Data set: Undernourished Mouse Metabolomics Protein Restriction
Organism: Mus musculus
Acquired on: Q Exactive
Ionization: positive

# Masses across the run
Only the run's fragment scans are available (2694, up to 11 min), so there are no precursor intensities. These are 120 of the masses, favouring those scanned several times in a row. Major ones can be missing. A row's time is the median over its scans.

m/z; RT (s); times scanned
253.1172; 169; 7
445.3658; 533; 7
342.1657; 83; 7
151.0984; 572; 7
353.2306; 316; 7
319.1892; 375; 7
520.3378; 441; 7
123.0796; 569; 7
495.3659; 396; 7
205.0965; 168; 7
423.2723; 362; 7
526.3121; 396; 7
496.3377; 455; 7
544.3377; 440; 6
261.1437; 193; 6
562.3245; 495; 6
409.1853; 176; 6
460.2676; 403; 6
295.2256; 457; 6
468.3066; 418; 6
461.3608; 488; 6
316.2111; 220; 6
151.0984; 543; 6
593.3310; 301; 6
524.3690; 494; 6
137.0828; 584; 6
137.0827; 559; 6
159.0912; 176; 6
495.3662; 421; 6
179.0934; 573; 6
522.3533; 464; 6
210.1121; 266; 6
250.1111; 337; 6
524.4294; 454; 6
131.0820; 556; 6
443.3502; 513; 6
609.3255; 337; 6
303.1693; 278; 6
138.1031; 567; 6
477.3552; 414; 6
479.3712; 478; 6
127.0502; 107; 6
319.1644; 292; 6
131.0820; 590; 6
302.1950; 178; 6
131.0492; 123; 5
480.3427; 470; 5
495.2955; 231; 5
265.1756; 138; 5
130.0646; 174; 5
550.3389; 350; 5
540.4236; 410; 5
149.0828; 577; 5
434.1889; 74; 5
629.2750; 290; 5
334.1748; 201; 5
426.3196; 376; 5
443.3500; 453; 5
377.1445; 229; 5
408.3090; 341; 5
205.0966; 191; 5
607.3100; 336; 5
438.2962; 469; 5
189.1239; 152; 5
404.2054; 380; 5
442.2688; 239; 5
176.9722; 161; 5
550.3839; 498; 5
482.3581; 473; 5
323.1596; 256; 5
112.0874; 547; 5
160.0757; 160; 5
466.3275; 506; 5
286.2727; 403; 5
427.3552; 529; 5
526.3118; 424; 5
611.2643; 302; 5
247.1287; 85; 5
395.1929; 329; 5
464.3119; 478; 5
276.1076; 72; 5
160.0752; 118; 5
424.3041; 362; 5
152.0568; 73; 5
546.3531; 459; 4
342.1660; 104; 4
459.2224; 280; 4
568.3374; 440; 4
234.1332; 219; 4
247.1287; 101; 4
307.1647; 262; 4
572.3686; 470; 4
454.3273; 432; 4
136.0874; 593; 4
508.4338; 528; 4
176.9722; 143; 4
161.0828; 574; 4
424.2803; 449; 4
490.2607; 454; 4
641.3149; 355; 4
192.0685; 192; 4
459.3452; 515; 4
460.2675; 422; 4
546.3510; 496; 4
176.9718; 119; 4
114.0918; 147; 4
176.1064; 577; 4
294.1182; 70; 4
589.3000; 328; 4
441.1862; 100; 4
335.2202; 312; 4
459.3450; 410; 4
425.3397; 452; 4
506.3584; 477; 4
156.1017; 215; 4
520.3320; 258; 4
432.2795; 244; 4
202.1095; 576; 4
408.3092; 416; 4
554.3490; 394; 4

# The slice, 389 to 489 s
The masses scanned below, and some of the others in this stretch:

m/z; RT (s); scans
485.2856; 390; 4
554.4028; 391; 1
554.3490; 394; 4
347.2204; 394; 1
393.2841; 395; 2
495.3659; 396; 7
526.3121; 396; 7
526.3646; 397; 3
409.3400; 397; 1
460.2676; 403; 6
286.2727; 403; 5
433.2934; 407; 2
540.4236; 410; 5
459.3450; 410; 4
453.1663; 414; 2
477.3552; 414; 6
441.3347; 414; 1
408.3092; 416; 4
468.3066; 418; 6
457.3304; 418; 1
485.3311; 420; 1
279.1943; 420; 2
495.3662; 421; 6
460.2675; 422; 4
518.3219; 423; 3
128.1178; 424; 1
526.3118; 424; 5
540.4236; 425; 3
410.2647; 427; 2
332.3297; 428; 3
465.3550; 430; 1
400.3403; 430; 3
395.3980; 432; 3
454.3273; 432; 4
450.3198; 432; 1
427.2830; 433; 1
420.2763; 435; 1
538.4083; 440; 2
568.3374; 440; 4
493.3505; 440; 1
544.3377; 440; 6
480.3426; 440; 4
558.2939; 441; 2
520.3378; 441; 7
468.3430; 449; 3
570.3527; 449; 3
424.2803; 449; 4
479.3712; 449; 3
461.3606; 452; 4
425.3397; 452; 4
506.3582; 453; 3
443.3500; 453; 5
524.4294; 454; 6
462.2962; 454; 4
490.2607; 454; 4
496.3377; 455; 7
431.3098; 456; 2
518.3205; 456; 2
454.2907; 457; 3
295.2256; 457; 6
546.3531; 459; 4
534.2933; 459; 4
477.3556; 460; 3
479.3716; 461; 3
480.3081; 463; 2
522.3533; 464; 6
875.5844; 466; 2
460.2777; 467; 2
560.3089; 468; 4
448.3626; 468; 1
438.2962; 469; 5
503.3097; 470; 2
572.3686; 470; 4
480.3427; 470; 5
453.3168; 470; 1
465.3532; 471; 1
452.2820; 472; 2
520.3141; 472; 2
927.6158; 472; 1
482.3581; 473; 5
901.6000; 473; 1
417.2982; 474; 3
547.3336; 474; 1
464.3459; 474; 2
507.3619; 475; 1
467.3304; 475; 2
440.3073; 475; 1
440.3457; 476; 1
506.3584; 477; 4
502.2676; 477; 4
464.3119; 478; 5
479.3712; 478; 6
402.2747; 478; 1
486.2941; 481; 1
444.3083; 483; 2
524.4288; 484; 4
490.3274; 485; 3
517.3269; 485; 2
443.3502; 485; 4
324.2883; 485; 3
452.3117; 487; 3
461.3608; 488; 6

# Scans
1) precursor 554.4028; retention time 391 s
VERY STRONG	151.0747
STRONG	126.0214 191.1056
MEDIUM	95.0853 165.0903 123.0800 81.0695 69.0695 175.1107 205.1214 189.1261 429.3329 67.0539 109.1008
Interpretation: Fragments with one fitting formula: 109.1008 C8H13+, 95.0853 C7H11+, 81.0695 C6H9+, 69.0695 C5H9+, 67.0539 C5H7+.

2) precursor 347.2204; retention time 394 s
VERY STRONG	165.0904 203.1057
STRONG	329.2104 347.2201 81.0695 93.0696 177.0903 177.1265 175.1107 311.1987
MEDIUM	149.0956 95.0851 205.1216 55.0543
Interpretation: Likely formula C21H30O4 ([M+H]+, ion C21H31O4+).
Peaks: m/z 55.0543 C4H7+; m/z 81.0695 C6H9+; m/z 93.0696 C7H9+; m/z 95.0851 C7H11+; m/z 149.0956 C10H13O+; m/z 165.0904 C10H13O2+; m/z 175.1107 C12H15O+; m/z 177.0903 C11H13O2+; m/z 177.1265 C12H17O+; m/z 203.1057 C13H15O2+; m/z 205.1216 C13H17O2+; m/z 311.1987 C21H27O2+; m/z 329.2104 C21H29O3+; m/z 347.2201 precursor
Candidates for C21H30O4 [M+H]+, with the chance of each: Cc1c(C)c2c(c(C)c1O)C=CC(C)(CCCC(C)CCC(=O)O)O2 (in silico) 0.13; other 0.87

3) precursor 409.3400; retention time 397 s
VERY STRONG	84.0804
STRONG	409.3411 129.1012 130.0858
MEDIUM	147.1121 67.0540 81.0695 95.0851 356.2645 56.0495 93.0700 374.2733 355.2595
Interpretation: Likely formula C24H44N2O3 ([M+H]+, ion C24H45N2O3+). Likely class: Carboxylic acids and derivatives.
Peaks: m/z 56.0495 C3H6N+; m/z 67.0540 C5H7+; m/z 81.0695 C6H9+; m/z 84.0804 C5H10N+; m/z 93.0700 C7H9+; m/z 95.0851 C7H11+; m/z 129.1012 C6H13N2O+; m/z 130.0858 C6H12NO2+; m/z 147.1121 C6H15N2O2+; m/z 409.3411 precursor

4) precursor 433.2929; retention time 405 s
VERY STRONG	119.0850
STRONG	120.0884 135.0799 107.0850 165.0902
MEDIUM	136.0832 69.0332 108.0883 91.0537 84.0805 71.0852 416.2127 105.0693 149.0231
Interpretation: Best ion formula, uncertain: C26H41O5+. This scan alone may not settle the call.
Peaks: m/z 69.0332 C4H5O+; m/z 71.0852 C5H11+; m/z 91.0537 C7H7+; m/z 105.0693 C8H9+; m/z 107.0850 C8H11+; m/z 119.0850 C9H11+; m/z 135.0799 C9H11O+; m/z 149.0231 C8H5O3+; m/z 165.0902 C10H13O2+

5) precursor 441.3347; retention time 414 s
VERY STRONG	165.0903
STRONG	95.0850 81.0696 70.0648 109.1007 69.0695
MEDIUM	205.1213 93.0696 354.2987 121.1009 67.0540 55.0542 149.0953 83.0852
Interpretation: Fragments with one fitting formula: 121.1009 C9H13+, 109.1007 C8H13+, 95.0850 C7H11+, 93.0696 C7H9+, 83.0852 C6H11+, 81.0696 C6H9+, 70.0648 C4H8N+, 69.0695 C5H9+, 67.0540 C5H7+, 55.0542 C4H7+. Possible markers: 70.0648 (proline immonium).

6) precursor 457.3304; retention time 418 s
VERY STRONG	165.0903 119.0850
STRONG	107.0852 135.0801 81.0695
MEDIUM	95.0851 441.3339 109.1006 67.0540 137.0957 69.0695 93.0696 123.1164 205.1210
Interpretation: Best ion formula, uncertain: C29H45O4+. Likely class: Prenol lipids.
Peaks: m/z 67.0540 C5H7+; m/z 69.0695 C5H9+; m/z 81.0695 C6H9+; m/z 93.0696 C7H9+; m/z 95.0851 C7H11+; m/z 107.0852 C8H11+; m/z 109.1006 C8H13+; m/z 119.0850 C9H11+; m/z 123.1164 C9H15+; m/z 135.0801 C9H11O+; m/z 137.0957 C9H13O+; m/z 165.0903 C10H13O2+; m/z 205.1210 C13H17O2+
Candidates for C29H44O4 [M+H]+, with the chance of each: CC(=CCCC(C)=CCCC1(C)CCc2c(C)c(O)c(C)c(C)c2O1)CCC=C(CO)CO 0.13; CC(=CCCC1(C)CCc2c(C)c(O)c(C)c(C)c2O1)CCC=C(C)CCCC(C)C(=O)O (in silico) 0.07; other 0.80

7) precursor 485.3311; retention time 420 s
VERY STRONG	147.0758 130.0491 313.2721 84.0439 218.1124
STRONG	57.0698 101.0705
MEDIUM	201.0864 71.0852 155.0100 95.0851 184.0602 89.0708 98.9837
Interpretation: Likely formula C24H44N4O6 ([M+H]+, ion C24H45N4O6+). Likely class: Carboxylic acids and derivatives.
Peaks: m/z 57.0698 C4H9+; m/z 71.0852 C5H11+; m/z 84.0439 C4H6NO+; m/z 89.0708 C3H9N2O+; m/z 95.0851 C7H11+; m/z 101.0705 C4H9N2O+; m/z 130.0491 C5H8NO3+; m/z 147.0758 C5H11N2O3+; m/z 184.0602 C8H10NO4+; m/z 201.0864 C8H13N2O4+; m/z 218.1124 C8H16N3O4+; m/z 313.2721 C19H37O3+
Candidates for C24H44N4O6 [M+H]+, with the chance of each: CCCCCCCCCCCCCC(=O)NCC(=O)NC(C)C(=O)NC(CCC(N)=O)C(=O)O 0.46; other 0.54

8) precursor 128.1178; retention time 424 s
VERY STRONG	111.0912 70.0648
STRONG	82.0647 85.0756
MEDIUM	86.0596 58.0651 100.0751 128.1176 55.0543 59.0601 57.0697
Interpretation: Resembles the [M+H]+ spectrum of 2-(Piperazin-1-yl)ethanamine (NCCN1CCNCC1, m/z 130.1339); the precursor differs by -H2. Likely C6H13N3, observed as [M+H]+. Treat the relationship as a lead only.
Peaks: m/z 58.0651 C3H8N+; m/z 70.0648 C4H8N+; m/z 82.0647 C5H8N+; m/z 85.0756 C4H9N2+; m/z 111.0912 C6H11N2+; m/z 128.1176 precursor

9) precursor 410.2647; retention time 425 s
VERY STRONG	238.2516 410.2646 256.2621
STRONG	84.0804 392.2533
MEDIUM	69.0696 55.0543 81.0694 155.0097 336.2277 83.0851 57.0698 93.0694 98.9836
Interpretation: [M+H]+ of LPE O-14:1, C19H40NO6P.
Peaks: m/z 55.0543 C4H7+; m/z 57.0698 C4H9+; m/z 69.0696 C5H9+; m/z 81.0694 C6H9+; m/z 83.0851 C6H11+; m/z 84.0804 C5H10N+; m/z 93.0694 C7H9+; m/z 98.9836 H4O4P+; m/z 155.0097 C3H8O5P+; m/z 238.2516 C16H32N+; m/z 256.2621 C16H34NO+; m/z 336.2277 C16H35NO4P+; m/z 392.2533 C19H39NO5P+; m/z 410.2646 precursor

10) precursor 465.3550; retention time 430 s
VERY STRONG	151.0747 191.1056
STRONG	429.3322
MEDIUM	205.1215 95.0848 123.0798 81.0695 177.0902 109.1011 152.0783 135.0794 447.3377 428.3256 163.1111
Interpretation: Likely formula C28H48O5 ([M+H]+, ion C28H49O5+). Likely class: Prenol lipids.
Peaks: m/z 81.0695 C6H9+; m/z 95.0848 C7H11+; m/z 109.1011 C8H13+; m/z 123.0798 C8H11O+; m/z 135.0794 C9H11O+; m/z 151.0747 C9H11O2+; m/z 163.1111 C11H15O+; m/z 177.0902 C11H13O2+; m/z 191.1056 C12H15O2+; m/z 205.1215 C13H17O2+; m/z 429.3322 C28H45O3+
Candidates for C28H48O5 [M+H]+, with the chance of each: Cc1c(O)cc2c(c1C)OC(C)(CCCC(C)CCCC(C)(O)CCC(O)C(C)(C)O)CC2 (in silico) 0.13; Cc1cc(O)c(C)c(CCC(C)(O)CCCC(C)CCCC(C)CCCC(C)C(=O)O)c1O (in silico) 0.03; other 0.84

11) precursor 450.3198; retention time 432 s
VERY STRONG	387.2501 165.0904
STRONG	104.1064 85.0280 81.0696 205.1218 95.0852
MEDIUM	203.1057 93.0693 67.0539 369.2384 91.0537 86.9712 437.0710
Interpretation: Best ion formula, uncertain: C26H44NO5+.
Peaks: m/z 67.0539 C5H7+; m/z 81.0696 C6H9+; m/z 85.0280 C4H5O2+; m/z 91.0537 C7H7+; m/z 93.0693 C7H9+; m/z 95.0852 C7H11+; m/z 104.1064 C5H14NO+; m/z 165.0904 C10H13O2+; m/z 203.1057 C13H15O2+; m/z 205.1218 C13H17O2+; m/z 387.2501 C24H35O4+

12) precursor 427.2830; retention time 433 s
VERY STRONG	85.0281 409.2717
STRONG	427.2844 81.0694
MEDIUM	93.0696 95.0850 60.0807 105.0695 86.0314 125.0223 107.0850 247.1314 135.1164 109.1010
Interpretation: Best ion formula, uncertain: C27H39O4+.
Peaks: m/z 81.0694 C6H9+; m/z 85.0281 C4H5O2+; m/z 93.0696 C7H9+; m/z 95.0850 C7H11+; m/z 105.0695 C8H9+; m/z 107.0850 C8H11+; m/z 109.1010 C8H13+; m/z 125.0223 C6H5O3+; m/z 135.1164 C10H15+; m/z 247.1314 C15H19O3+; m/z 409.2717 C27H37O3+; m/z 427.2844 precursor

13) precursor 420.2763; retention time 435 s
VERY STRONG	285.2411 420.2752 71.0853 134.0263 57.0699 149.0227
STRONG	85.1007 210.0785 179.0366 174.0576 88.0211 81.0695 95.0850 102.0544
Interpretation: Likely formula C21H41NO5S ([M+H]+, ion C21H42NO5S+). Likely class: Carboxylic acids and derivatives.
Peaks: m/z 57.0699 C4H9+; m/z 71.0853 C5H11+; m/z 81.0695 C6H9+; m/z 85.1007 C6H13+; m/z 88.0211 C3H6NS+; m/z 95.0850 C7H11+; m/z 102.0544 C4H8NO2+; m/z 134.0263 C4H8NO2S+; m/z 149.0227 C8H5O3+; m/z 174.0576 C7H12NO2S+; m/z 179.0366 C6H11O4S+; m/z 210.0785 C7H16NO4S+; m/z 285.2411 C17H33O3+; m/z 420.2752 precursor
Candidates for C21H41NO5S [M+H]+, with the chance of each: CCCCCCCCCCCCCC(=O)OCC(O)CSCC(NC)C(=O)O (in silico) 0.12; other 0.88

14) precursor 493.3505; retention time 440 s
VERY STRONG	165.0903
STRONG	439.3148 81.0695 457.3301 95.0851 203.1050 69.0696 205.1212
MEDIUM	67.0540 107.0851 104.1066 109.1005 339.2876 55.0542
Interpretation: Likely formula C29H48O6 ([M+H]+, ion C29H49O6+). Likely class: Prenol lipids.
Peaks: m/z 55.0542 C4H7+; m/z 67.0540 C5H7+; m/z 69.0696 C5H9+; m/z 81.0695 C6H9+; m/z 95.0851 C7H11+; m/z 107.0851 C8H11+; m/z 109.1005 C8H13+; m/z 165.0903 C10H13O2+; m/z 203.1050 C13H15O2+; m/z 205.1212 C13H17O2+; m/z 339.2876 C21H39O3+; m/z 457.3301 C29H45O4+

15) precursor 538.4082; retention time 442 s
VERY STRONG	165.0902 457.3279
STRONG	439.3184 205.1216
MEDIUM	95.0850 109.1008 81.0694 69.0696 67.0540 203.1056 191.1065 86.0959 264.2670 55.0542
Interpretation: Likely formula C31H52O6 ([M+NH4]+, ion C31H56NO6+). Likely class: Prenol lipids.
Peaks: m/z 55.0542 C4H7+; m/z 67.0540 C5H7+; m/z 69.0696 C5H9+; m/z 81.0694 C6H9+; m/z 95.0850 C7H11+; m/z 109.1008 C8H13+; m/z 165.0902 C10H13O2+; m/z 191.1065 C12H15O2+; m/z 203.1056 C13H15O2+; m/z 205.1216 C13H17O2+; m/z 264.2670 C18H34N+; m/z 439.3184 C29H43O3+; m/z 457.3279 C29H45O4+

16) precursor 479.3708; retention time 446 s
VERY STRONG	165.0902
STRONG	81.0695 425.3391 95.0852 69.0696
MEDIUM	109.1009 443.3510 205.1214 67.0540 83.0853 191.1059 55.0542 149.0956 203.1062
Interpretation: [M+H]+ of C29H50O5; a weak lead is Cc1c(C)c2c(c(C)c1O)CCC(C)(CCCC(C)CCCC(C)(O)CCC(O)C(C)(C)O)O2 or something close to it. Likely class: Prenol lipids.
Peaks: m/z 55.0542 C4H7+; m/z 67.0540 C5H7+; m/z 69.0696 C5H9+; m/z 81.0695 C6H9+; m/z 83.0853 C6H11+; m/z 95.0852 C7H11+; m/z 109.1009 C8H13+; m/z 149.0956 C10H13O+; m/z 165.0902 C10H13O2+; m/z 191.1059 C12H15O2+; m/z 203.1062 C13H15O2+; m/z 205.1214 C13H17O2+; m/z 425.3391 C29H45O2+; m/z 443.3510 C29H47O3+
Candidates for C29H50O5 [M+H]+, with the chance of each: Cc1c(C)c2c(c(C)c1O)CCC(C)(CCCC(C)CCCC(C)(O)CCC(O)C(C)(C)O)O2 0.12; CCC(O)C(O)CCC(C)(O)CCCC(C)CCCC1(C)CCc2c(C)c(O)c(C)c(C)c2O1 0.06; Cc1c(C)c2c(c(C)c1O)CCC(C)(CCCC(CO)CCCC(CO)CCCC(C)CO)O2 0.04; other 0.78

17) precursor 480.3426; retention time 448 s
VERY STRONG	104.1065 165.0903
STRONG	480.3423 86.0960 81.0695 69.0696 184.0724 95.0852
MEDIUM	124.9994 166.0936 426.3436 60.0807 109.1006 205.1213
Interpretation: Likely formula C24H50NO6P ([M+H]+, ion C24H51NO6P+). Likely class: Glycerophospholipids.
Peaks: m/z 60.0807 C3H10N+; m/z 69.0696 C5H9+; m/z 81.0695 C6H9+; m/z 86.0960 C5H12N+; m/z 95.0852 C7H11+; m/z 104.1065 C5H14NO+; m/z 109.1006 C8H13+; m/z 124.9994 C2H6O4P+; m/z 165.0903 C10H13O2+; m/z 184.0724 C5H15NO4P+; m/z 205.1213 C13H17O2+; m/z 480.3423 precursor

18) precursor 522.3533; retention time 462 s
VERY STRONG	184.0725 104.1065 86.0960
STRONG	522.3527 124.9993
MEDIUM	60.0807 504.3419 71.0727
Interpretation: LPC 18:1, C26H52NO7P, [M+H]+; lysophosphatidylcholine by its class-specific fragments.
Peaks: m/z 60.0807 C3H10N+; m/z 86.0960 C5H12N+; m/z 104.1065 C5H14NO+; m/z 124.9993 C2H6O4P+; m/z 184.0725 C5H15NO4P+; m/z 504.3419 C26H51NO6P+; m/z 522.3527 precursor

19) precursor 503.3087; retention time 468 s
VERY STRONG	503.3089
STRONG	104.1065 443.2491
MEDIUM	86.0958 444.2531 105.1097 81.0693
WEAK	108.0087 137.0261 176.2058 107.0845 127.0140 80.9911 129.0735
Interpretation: Fragments with one fitting formula: 107.0845 C8H11+, 104.1065 C5H14NO+, 86.0958 C5H12N+, 81.0693 C6H9+. Possible markers: 104.1065 (choline), 86.0958 (leucine or isoleucine immonium).

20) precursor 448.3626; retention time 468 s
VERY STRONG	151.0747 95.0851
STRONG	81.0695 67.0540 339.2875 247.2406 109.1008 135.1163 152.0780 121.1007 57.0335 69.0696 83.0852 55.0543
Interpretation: [M+NH4]+ of C24H46O6; a weak lead is Diglyceryl monooleate, CCCCCCCCC=CCCCCCCCC(=O)OCC(O)COCC(O)CO or something close to it.
Peaks: m/z 55.0543 C4H7+; m/z 57.0335 C3H5O+; m/z 67.0540 C5H7+; m/z 69.0696 C5H9+; m/z 81.0695 C6H9+; m/z 83.0852 C6H11+; m/z 95.0851 C7H11+; m/z 109.1008 C8H13+; m/z 121.1007 C9H13+; m/z 135.1163 C10H15+; m/z 151.0747 C9H11O2+; m/z 339.2875 C21H39O3+
Candidates for C24H46O6 [M+NH4]+, with the chance of each: Diglyceryl monooleate, CCCCCCCCC=CCCCCCCCC(=O)OCC(O)COCC(O)CO 0.28; [2-(2,3-dihydroxypropoxy)-3-hydroxypropyl] octadec-9-enoate, CCCCCCCCC=CCCCCCCCC(=O)OCC(CO)OCC(O)CO 0.09; CCCCCCCCC=CCCCCCCCC(=O)OC(CO)COCC(O)CO 0.06; other 0.57

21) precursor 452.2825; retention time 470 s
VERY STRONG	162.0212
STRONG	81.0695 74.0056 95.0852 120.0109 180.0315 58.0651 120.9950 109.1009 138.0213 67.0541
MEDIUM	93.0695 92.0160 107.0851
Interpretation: [M+H]+ of C25H41NO4S; best candidate, uncertain: CC(=O)NC(CS(=O)CC=C(C)CCC=C(C)CCC=C(C)CCC=C(C)C)C(=O)O.
Peaks: m/z 58.0651 C3H8N+; m/z 67.0541 C5H7+; m/z 74.0056 C2H4NS+; m/z 81.0695 C6H9+; m/z 92.0160 C2H6NOS+; m/z 93.0695 C7H9+; m/z 95.0852 C7H11+; m/z 107.0851 C8H11+; m/z 109.1009 C8H13+; m/z 120.0109 C3H6NO2S+; m/z 120.9950 C3H5O3S+; m/z 138.0213 C3H8NO3S+; m/z 162.0212 C5H8NO3S+; m/z 180.0315 C5H10NO4S+
Candidates for C25H41NO4S [M+H]+, with the chance of each: CC(=O)NC(CS(=O)CC=C(C)CCC=C(C)CCC=C(C)CCC=C(C)C)C(=O)O 0.52; other 0.48

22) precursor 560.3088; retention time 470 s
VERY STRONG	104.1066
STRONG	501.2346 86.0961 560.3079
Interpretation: Appears at about the same time as scan 18, and the two masses fit one molecule, C26H52NO7P, as [M+H]+ there and [M+K]+ here. Probably LPC 18:1, C26H52NO7P, as [M+K]+.
Peaks: m/z 86.0961 C5H12N+; m/z 104.1066 C5H14NO+; m/z 501.2346 C23H43KO7P+; m/z 560.3079 precursor

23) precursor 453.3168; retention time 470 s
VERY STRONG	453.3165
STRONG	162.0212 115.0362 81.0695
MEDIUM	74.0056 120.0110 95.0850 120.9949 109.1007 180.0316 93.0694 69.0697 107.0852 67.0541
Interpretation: Comes out with scan 20, and the two masses fit one molecule, C24H46O6, as [M+NH4]+ there and [M+Na]+ here. The ion is then C24H46NaO6+.

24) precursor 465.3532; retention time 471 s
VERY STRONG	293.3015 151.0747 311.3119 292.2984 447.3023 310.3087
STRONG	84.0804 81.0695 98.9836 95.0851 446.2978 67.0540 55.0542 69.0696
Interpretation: Fragments with one fitting formula: 95.0851 C7H11+, 84.0804 C5H10N+, 81.0695 C6H9+, 69.0696 C5H9+, 67.0540 C5H7+, 55.0542 C4H7+. Possible markers: 84.0804 (lysine or pipecolate immonium).

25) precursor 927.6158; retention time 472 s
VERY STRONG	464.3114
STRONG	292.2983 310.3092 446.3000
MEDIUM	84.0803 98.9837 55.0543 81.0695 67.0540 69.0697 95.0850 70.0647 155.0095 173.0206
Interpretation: Best ion formula, uncertain: C46H93N2O12P2+.
Peaks: m/z 55.0543 C4H7+; m/z 67.0540 C5H7+; m/z 69.0697 C5H9+; m/z 70.0647 C4H8N+; m/z 81.0695 C6H9+; m/z 84.0803 C5H10N+; m/z 95.0850 C7H11+; m/z 98.9837 H4O4P+; m/z 155.0095 C3H8O5P+; m/z 173.0206 C3H10O6P+; m/z 292.2983 C20H38N+; m/z 310.3092 C20H40NO+; m/z 446.3000 C23H45NO5P+

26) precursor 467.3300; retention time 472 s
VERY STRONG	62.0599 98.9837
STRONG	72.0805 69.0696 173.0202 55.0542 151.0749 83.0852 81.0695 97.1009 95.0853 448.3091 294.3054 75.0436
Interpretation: Fragments with one fitting formula: 97.1009 C7H13+, 95.0853 C7H11+, 83.0852 C6H11+, 81.0695 C6H9+, 75.0436 C3H7O2+, 72.0805 C4H10N+, 69.0696 C5H9+, 62.0599 C2H8NO+, 55.0542 C4H7+.

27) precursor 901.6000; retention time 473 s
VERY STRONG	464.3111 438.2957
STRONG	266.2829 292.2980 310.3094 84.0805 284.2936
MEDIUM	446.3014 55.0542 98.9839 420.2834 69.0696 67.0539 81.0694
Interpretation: Fragments with one fitting formula: 84.0805 C5H10N+, 81.0694 C6H9+, 69.0696 C5H9+, 67.0539 C5H7+, 55.0542 C4H7+. Possible markers: 84.0805 (lysine or pipecolate immonium).

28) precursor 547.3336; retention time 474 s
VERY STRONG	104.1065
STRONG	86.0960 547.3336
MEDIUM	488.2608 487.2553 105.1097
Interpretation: Neutral losses: C3H9N to 488.2608. Fragments with one fitting formula: 104.1065 C5H14NO+, 86.0960 C5H12N+. Possible markers: 104.1065 (choline).

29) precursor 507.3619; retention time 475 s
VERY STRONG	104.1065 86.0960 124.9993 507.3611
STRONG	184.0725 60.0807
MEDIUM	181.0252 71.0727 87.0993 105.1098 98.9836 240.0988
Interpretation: Probably LPC O-18:2, C26H52NO6P, as [M+H]+. The selected precursor is its M+1 isotope peak.

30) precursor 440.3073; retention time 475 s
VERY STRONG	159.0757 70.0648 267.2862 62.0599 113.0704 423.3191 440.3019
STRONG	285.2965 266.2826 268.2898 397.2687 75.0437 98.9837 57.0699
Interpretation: Fragments with one fitting formula: 159.0757 C6H11N2O3+, 113.0704 C5H9N2O+, 75.0437 C3H7O2+, 70.0648 C4H8N+, 62.0599 C2H8NO+, 57.0699 C4H9+. Possible markers: 70.0648 (proline immonium).

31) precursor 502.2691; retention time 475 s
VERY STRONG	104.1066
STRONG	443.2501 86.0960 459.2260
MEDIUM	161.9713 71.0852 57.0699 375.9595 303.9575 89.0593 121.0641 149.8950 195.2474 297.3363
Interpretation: Best ion formula, uncertain: C23H46KNO6P+. This ion alone may not settle the call.
Peaks: m/z 57.0699 C4H9+; m/z 71.0852 C5H11+; m/z 86.0960 C5H12N+; m/z 104.1066 C5H14NO+; m/z 121.0641 C8H9O+; m/z 161.9713 C2H6KNO3P+; m/z 459.2260 C21H41KO6P+

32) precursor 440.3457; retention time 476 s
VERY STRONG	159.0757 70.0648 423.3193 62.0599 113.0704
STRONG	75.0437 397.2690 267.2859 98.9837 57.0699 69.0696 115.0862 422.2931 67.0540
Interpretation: A weak lead: FA 18:1 amide of citrulline, C24H45N3O4, [M+H]+.
Peaks: m/z 57.0699 C4H9+; m/z 62.0599 C2H8NO+; m/z 67.0540 C5H7+; m/z 69.0696 C5H9+; m/z 70.0648 C4H8N+; m/z 75.0437 C3H7O2+; m/z 113.0704 C5H9N2O+; m/z 115.0862 C5H11N2O+; m/z 159.0757 C6H11N2O3+; m/z 423.3193 C24H43N2O4+

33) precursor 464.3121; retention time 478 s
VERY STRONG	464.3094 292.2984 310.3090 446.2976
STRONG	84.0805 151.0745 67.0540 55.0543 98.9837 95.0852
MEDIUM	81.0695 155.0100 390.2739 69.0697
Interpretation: [M+H]+ of LPE O-18:2, C23H46NO6P.
Peaks: m/z 55.0543 C4H7+; m/z 67.0540 C5H7+; m/z 69.0697 C5H9+; m/z 81.0695 C6H9+; m/z 84.0805 C5H10N+; m/z 95.0852 C7H11+; m/z 98.9837 H4O4P+; m/z 151.0745 C9H11O2+; m/z 155.0100 C3H8O5P+; m/z 292.2984 C20H38N+; m/z 310.3090 C20H40NO+; m/z 390.2739 C20H41NO4P+; m/z 464.3094 precursor

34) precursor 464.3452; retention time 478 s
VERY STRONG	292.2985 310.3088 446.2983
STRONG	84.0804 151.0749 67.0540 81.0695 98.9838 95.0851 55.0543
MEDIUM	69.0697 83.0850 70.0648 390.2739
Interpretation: Fragments with one fitting formula: 95.0851 C7H11+, 84.0804 C5H10N+, 83.0850 C6H11+, 81.0695 C6H9+, 70.0648 C4H8N+, 69.0697 C5H9+, 67.0540 C5H7+, 55.0543 C4H7+. Possible markers: 84.0804 (lysine or pipecolate immonium).

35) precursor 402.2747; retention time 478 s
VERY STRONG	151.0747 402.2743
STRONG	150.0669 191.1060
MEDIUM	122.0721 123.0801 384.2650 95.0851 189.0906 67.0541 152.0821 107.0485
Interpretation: Tentative formulas, best first: C21H41NO4P+, score 0.53; C23H36N3O3+, score 0.13. The first would be C21H40NO4P as [M+H]+. Assuming C21H41NO4P+: fragments: 384.2650 C21H39NO3P+, 123.0801 C8H11O+, 107.0485 C7H7O+, 95.0851 C7H11+, 67.0541 C5H7+.

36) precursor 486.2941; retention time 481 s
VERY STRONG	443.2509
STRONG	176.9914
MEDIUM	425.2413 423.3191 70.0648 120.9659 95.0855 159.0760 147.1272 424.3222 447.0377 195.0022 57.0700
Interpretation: Elutes with scan 33, and together they fit one molecule, C23H46NO6P, as [M+H]+ there and [M+Na]+ here. Probably LPE O-18:2, C23H46NO6P, as [M+Na]+.
Peaks: m/z 57.0700 C4H9+; m/z 70.0648 C4H8N+; m/z 95.0855 C7H11+; m/z 176.9914 C3H7NaO5P+; m/z 195.0022 C3H9NaO6P+; m/z 425.2413 C21H39NaO5P+; m/z 443.2509 C21H41NaO6P+

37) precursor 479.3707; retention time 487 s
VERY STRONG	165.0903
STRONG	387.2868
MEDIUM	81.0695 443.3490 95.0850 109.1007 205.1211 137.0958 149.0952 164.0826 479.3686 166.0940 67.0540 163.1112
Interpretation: [M+H]+ of C29H50O5; a weak lead is Cc1c(C)c2c(c(C)c1O)CCC(C)(CCCC(C)CCCC(C)(O)CCC(O)C(C)(C)O)O2 or something close to it. Likely class: Prenol lipids.
Peaks: m/z 67.0540 C5H7+; m/z 81.0695 C6H9+; m/z 95.0850 C7H11+; m/z 109.1007 C8H13+; m/z 137.0958 C9H13O+; m/z 149.0952 C10H13O+; m/z 163.1112 C11H15O+; m/z 165.0903 C10H13O2+; m/z 205.1211 C13H17O2+; m/z 443.3490 C29H47O3+; m/z 479.3686 precursor
Candidates for C29H50O5 [M+H]+, with the chance of each: Cc1c(C)c2c(c(C)c1O)CCC(C)(CCCC(C)CCCC(C)(O)CCC(O)C(C)(C)O)O2 0.12; CCC(O)C(O)CCC(C)(O)CCCC(C)CCCC1(C)CCc2c(C)c(O)c(C)c(C)c2O1 0.06; Cc1c(C)c2c(c(C)c1O)CCC(C)(CCCC(CO)CCCC(CO)CCCC(C)CO)O2 0.04; other 0.78

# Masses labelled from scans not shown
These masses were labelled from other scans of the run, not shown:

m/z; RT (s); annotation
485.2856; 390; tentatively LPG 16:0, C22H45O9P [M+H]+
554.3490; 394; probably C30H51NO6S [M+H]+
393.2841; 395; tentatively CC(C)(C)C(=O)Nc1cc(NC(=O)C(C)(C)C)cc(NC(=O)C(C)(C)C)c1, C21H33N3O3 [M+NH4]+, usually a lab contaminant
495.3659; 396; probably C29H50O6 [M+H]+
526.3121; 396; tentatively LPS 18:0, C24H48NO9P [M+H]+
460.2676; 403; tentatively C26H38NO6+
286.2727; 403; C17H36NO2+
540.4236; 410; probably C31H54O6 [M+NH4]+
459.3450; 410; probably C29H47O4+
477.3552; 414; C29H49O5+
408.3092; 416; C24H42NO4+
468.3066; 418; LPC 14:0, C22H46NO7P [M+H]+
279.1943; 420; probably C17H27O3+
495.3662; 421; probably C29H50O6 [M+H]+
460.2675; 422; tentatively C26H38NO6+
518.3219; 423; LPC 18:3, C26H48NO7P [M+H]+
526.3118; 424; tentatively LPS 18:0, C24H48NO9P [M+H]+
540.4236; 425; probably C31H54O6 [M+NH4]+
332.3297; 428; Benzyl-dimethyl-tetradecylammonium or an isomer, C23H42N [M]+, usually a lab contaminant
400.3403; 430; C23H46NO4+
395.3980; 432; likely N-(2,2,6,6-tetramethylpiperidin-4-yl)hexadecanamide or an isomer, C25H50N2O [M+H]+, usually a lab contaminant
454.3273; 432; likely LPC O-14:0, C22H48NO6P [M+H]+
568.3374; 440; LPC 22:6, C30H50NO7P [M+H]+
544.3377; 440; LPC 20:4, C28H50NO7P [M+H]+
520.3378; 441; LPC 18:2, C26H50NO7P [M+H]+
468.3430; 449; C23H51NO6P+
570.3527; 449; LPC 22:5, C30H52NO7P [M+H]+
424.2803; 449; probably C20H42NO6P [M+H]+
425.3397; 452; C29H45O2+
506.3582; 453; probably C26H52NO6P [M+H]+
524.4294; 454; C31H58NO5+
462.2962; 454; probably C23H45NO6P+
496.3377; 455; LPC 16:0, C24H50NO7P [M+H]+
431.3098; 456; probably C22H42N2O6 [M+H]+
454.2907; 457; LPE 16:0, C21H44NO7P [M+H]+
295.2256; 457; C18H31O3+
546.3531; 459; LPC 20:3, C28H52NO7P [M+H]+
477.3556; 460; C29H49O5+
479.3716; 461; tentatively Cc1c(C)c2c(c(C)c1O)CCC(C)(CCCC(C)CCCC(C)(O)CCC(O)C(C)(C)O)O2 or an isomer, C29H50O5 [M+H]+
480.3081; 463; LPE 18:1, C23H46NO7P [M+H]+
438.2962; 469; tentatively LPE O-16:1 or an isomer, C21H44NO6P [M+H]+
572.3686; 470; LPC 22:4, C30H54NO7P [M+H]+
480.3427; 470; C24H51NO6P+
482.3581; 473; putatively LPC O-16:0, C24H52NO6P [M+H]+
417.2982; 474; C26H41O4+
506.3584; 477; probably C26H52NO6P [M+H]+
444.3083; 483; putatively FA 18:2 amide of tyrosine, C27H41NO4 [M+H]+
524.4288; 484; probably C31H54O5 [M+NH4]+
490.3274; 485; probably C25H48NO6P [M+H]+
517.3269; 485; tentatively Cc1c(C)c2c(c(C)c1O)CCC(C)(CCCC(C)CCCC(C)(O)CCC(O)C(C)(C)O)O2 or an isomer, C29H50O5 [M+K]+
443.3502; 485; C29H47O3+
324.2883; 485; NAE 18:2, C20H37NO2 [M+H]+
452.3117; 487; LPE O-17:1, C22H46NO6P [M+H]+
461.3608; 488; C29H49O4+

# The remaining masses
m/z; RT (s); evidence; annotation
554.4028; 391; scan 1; unassigned
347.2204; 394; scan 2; probably C21H30O4 [M+H]+
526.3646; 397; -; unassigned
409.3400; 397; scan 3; probably C24H44N2O3 [M+H]+
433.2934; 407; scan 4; tentatively C26H41O5+
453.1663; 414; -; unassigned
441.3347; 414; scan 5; unassigned
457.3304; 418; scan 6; tentatively C29H45O4+
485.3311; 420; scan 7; probably C24H44N4O6 [M+H]+
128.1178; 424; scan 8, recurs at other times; probably C6H13N3 [M+H]+ (perhaps background, or a peak's tail)
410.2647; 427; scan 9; LPE O-14:1, C19H40NO6P [M+H]+
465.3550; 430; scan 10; probably C28H48O5 [M+H]+
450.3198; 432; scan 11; tentatively C26H44NO5+
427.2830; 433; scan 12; tentatively C27H39O4+
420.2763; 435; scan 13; probably C21H41NO5S [M+H]+
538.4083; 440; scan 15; probably C31H52O6 [M+NH4]+
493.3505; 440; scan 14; probably C29H48O6 [M+H]+
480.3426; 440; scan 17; probably C24H50NO6P [M+H]+
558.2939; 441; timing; probably [M+K]+ of the molecule that gives 520.3378 (LPC 18:2)
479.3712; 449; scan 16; tentatively Cc1c(C)c2c(c(C)c1O)CCC(C)(CCCC(C)CCCC(C)(O)CCC(O)C(C)(C)O)O2 or an isomer, C29H50O5 [M+H]+
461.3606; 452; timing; probably [M+H-H2O]+ of the molecule that gives 479.3712 (C29H50O5)
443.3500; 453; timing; probably [M+H-2H2O]+ of the molecule that gives 479.3712 (C29H50O5)
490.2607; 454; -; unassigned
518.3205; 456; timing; probably [M+Na]+ of the molecule that gives 496.3377 (LPC 16:0)
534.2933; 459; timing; probably [M+K]+ of the molecule that gives 496.3377 (LPC 16:0)
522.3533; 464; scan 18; LPC 18:1, C26H52NO7P [M+H]+
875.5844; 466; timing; probably [2M+H]+ of the molecule that gives 438.2962 (tentatively LPE O-16:1 or an isomer)
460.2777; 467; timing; probably [M+Na]+ of the molecule that gives 438.2962 (tentatively LPE O-16:1 or an isomer)
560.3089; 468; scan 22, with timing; probably [M+K]+ of the molecule that gives 522.3533 (LPC 18:1)
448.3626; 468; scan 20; tentatively Diglyceryl monooleate or an isomer, C24H46O6 [M+NH4]+
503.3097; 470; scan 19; unassigned
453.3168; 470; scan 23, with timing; probably [M+Na]+ of the molecule that gives 448.3626 (tentatively Diglyceryl monooleate or an isomer)
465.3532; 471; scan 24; unassigned
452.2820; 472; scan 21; tentatively CC(=O)NC(CS(=O)CC=C(C)CCC=C(C)CCC=C(C)CCC=C(C)C)C(=O)O, C25H41NO4S [M+H]+
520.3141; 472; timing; probably [M+K]+ of the molecule that gives 482.3581 (putatively LPC O-16:0)
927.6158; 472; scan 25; tentatively C46H93N2O12P2+
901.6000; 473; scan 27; unassigned
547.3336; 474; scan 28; unassigned
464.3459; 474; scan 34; unassigned
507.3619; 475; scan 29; perhaps an isotope peak of C26H53NO6P+
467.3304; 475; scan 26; unassigned
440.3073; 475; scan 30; unassigned
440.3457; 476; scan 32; tentatively FA 18:1 amide of citrulline, C24H45N3O4 [M+H]+
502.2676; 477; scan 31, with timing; probably [M+K]+ of the molecule that gives 464.3119 (LPE O-18:2)
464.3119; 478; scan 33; LPE O-18:2, C23H46NO6P [M+H]+
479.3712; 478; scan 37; tentatively Cc1c(C)c2c(c(C)c1O)CCC(C)(CCCC(C)CCCC(C)(O)CCC(O)C(C)(C)O)O2 or an isomer, C29H50O5 [M+H]+
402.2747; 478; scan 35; unassigned
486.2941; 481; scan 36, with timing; probably [M+Na]+ of the molecule that gives 464.3119 (LPE O-18:2)

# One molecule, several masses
- At 441 s, 2 masses probably come from one molecule, LPC 18:2 (C26H50NO7P): 520.3378 [M+H]+ and 558.2939 [M+K]+.
- At 449 s, 3 masses probably come from one molecule, tentatively Cc1c(C)c2c(c(C)c1O)CCC(C)(CCCC(C)CCCC(C)(O)CCC(O)C(C)(C)O)O2 or an isomer (C29H50O5): 479.3712 [M+H]+, 461.3606 [M+H-H2O]+ and 443.3500 [M+H-2H2O]+.
- At 455 s, 3 masses probably come from one molecule, LPC 16:0 (C24H50NO7P): 496.3377 [M+H]+, 518.3205 [M+Na]+ and 534.2933 [M+K]+.
- At 464 s, 2 masses probably come from one molecule, LPC 18:1 (C26H52NO7P): 522.3533 [M+H]+ and 560.3089 [M+K]+.
- At 468 s, 2 masses probably come from one molecule, tentatively Diglyceryl monooleate or an isomer (C24H46O6): 448.3626 [M+NH4]+ and 453.3168 [M+Na]+.
- At 469 s, 3 masses probably come from one molecule, tentatively LPE O-16:1 or an isomer (C21H44NO6P): 438.2962 [M+H]+, 460.2777 [M+Na]+ and 875.5844 [2M+H]+.
- At 473 s, 2 masses probably come from one molecule, putatively LPC O-16:0 (C24H52NO6P): 482.3581 [M+H]+ and 520.3141 [M+K]+.
- At 478 s, 3 masses probably come from one molecule, LPE O-18:2 (C23H46NO6P): 464.3119 [M+H]+, 486.2941 [M+Na]+ and 502.2676 [M+K]+.